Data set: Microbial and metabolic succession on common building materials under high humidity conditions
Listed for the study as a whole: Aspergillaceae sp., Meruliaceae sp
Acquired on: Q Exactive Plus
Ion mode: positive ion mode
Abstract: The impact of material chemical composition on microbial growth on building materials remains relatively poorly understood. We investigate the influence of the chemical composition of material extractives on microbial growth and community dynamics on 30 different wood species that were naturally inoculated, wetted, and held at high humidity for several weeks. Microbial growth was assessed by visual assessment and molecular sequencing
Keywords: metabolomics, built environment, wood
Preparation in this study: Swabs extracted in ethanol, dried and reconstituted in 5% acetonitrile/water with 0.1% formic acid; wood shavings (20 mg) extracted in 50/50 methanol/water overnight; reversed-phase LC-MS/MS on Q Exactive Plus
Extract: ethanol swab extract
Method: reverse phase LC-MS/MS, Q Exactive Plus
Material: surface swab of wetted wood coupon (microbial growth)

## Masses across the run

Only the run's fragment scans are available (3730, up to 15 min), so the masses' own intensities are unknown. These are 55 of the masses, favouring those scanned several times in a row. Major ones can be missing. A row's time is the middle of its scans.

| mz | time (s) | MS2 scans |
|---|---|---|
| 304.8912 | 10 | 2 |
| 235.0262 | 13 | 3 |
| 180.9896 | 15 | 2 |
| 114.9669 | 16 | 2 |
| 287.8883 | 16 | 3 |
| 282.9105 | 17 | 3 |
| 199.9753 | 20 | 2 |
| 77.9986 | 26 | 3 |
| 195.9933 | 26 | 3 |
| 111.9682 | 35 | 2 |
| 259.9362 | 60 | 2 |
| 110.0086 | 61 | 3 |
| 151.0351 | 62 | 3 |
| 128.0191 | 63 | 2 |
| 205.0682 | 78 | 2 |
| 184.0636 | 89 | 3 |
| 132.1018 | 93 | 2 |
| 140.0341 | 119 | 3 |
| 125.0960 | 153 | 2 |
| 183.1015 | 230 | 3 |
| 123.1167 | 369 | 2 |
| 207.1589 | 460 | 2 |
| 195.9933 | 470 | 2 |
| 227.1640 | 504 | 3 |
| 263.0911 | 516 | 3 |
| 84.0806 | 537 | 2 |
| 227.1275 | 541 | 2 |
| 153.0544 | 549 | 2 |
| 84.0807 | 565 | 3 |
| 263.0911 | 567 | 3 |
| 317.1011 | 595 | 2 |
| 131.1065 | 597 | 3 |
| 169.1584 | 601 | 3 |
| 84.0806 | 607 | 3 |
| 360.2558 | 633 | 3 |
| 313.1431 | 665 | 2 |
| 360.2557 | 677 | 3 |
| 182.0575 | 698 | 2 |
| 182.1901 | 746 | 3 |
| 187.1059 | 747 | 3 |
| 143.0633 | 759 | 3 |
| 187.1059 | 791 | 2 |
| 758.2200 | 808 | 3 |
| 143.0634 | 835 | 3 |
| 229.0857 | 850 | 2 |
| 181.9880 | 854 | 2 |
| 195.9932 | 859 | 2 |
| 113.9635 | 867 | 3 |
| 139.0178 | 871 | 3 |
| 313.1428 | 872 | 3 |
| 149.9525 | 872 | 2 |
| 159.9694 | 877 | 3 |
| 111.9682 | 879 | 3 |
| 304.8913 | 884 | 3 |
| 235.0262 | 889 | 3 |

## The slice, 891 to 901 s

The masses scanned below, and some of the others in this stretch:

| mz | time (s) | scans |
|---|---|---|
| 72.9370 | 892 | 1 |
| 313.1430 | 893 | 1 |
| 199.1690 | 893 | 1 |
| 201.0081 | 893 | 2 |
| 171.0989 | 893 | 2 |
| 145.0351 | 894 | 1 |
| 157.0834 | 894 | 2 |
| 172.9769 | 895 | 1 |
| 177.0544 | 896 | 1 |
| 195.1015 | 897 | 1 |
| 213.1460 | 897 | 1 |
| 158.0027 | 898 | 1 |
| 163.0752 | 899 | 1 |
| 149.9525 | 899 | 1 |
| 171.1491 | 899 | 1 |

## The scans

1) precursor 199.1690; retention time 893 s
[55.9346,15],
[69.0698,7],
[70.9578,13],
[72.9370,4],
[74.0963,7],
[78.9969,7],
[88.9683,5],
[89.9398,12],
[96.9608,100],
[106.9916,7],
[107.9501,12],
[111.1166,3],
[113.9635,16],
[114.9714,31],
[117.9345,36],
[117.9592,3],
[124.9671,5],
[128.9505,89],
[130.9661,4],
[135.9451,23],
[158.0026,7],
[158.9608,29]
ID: Best ion formula, uncertain: C12H23O2+. Some main peaks are unassigned, so the spectrum may be mixed.

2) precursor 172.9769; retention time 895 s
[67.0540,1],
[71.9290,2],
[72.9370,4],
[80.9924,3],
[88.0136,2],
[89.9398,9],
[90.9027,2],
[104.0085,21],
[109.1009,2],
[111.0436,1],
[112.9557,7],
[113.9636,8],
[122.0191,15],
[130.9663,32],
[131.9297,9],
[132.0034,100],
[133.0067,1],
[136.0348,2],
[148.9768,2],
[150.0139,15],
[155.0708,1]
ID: Reads as inorganic or metal-containing ion.

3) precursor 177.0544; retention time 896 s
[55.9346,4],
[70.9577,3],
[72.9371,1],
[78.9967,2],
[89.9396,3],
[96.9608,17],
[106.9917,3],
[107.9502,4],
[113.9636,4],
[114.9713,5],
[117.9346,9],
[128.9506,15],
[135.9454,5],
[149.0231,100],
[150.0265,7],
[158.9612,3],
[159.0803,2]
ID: Tentatively Monoethyl phthalate, CCOC(=O)c1ccccc1C(=O)O (C10H10O4, [M+H-H2O]+).
Structure candidates for C10H10O4 [M+H-H2O]+, most likely first:
Monoethyl phthalate, CCOC(=O)c1ccccc1C(=O)O: 52%
something else: 48%
Peaks:
149.0231 = C8H5O3+ (loss of C2H4)

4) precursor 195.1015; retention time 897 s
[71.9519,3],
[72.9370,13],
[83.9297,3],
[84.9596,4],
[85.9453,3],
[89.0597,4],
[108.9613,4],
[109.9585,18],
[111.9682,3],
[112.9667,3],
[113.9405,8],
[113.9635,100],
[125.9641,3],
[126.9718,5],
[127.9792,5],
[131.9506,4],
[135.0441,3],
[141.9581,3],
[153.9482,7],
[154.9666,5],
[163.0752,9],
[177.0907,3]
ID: C11H15O3+; most likely C11H14O3 as [M+H]+. No structure assigned. Some main peaks are unassigned, so the spectrum may be mixed.

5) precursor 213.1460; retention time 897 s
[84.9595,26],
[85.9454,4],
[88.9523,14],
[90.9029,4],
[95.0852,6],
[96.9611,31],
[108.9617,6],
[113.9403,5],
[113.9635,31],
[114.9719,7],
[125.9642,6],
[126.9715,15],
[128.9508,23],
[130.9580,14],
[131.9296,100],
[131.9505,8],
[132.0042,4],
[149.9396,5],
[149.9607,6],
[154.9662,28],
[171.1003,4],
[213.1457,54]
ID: The ion is C10H22NaO3+. Another ion of the same compound would help confirm this. Some main peaks are unassigned, so the spectrum may be mixed.

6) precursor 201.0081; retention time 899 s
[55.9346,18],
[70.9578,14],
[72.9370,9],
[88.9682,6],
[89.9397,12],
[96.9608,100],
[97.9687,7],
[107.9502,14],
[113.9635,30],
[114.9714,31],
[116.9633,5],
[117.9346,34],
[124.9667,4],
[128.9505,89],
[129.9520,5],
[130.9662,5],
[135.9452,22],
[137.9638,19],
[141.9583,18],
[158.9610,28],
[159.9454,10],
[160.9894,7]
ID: Reads as inorganic or metal-containing ion.

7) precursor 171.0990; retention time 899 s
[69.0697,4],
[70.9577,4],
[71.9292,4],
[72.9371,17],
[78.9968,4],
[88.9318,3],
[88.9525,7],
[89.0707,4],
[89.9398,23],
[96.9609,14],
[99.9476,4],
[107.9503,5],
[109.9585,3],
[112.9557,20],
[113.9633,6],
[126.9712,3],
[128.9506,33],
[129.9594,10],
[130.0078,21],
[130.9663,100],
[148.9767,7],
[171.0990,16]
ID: The ion is C7H16NaO3+. Another ion of the same compound would help confirm this. Some main peaks are unassigned, so the spectrum may be mixed.

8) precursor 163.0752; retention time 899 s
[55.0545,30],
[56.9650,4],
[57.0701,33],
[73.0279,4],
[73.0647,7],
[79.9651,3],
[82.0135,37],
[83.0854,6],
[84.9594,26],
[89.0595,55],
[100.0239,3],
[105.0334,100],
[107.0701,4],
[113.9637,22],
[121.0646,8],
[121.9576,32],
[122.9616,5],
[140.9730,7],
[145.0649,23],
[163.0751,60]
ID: The ion is C10H11O2+.

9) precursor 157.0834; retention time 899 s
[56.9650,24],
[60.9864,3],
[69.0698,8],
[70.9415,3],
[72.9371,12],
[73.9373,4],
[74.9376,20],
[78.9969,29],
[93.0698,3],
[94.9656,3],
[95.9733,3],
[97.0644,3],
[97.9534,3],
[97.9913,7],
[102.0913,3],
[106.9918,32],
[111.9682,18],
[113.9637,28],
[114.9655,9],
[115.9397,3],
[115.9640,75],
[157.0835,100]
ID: Best ion formula, uncertain: C6H14NaO3+. Another ion of the same compound would help confirm this. Some main peaks are unassigned, so the spectrum may be mixed.

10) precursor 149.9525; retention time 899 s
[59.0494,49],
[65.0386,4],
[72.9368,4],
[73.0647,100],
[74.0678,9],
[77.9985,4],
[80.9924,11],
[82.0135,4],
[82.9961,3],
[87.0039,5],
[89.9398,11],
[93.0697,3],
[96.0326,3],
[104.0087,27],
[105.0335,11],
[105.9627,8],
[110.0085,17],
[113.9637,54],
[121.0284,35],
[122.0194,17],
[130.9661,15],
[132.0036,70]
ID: Unassigned.

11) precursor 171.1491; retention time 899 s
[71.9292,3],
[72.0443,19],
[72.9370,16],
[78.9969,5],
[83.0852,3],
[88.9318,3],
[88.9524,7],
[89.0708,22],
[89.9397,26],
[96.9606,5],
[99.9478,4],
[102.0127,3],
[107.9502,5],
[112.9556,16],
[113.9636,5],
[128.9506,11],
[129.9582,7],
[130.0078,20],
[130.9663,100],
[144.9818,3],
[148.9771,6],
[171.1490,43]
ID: Best ion formula, uncertain: C9H19N2O+. This spectrum alone may not be enough to confirm it. Some main peaks are unassigned, so the spectrum may be mixed.

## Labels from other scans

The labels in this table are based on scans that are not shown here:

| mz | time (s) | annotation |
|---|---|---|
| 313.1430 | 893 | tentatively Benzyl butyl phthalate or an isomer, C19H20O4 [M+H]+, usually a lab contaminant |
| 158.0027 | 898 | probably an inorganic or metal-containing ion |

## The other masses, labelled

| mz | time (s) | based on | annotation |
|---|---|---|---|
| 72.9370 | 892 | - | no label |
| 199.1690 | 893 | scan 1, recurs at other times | tentatively C12H23O2+ (the spectrum may be mixed) (perhaps background, or a peak's tail) |
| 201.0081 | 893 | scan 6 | probably an inorganic or metal-containing ion |
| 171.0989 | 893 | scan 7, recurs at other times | probably C7H16NaO3+ (the spectrum may be mixed) (perhaps background, or a peak's tail) |
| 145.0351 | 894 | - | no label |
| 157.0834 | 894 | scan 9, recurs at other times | tentatively C6H14NaO3+ (the spectrum may be mixed) (perhaps background, or a peak's tail) |
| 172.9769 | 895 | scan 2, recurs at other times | probably an inorganic or metal-containing ion (perhaps background, or a peak's tail) |
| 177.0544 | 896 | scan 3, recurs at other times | tentatively Monoethyl phthalate, C10H10O4 [M+H-H2O]+, usually a lab contaminant (perhaps background, or a peak's tail) |
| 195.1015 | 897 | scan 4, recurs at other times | probably C11H14O3 [M+H]+ (the spectrum may be mixed) (perhaps background, or a peak's tail) |
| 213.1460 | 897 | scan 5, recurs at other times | probably C10H22NaO3+ (the spectrum may be mixed) (perhaps background, or a peak's tail) |
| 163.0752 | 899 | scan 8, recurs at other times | probably C10H11O2+ (perhaps background, or a peak's tail) |
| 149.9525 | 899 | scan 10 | no label |
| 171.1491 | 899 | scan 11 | tentatively C9H19N2O+ (the spectrum may be mixed) |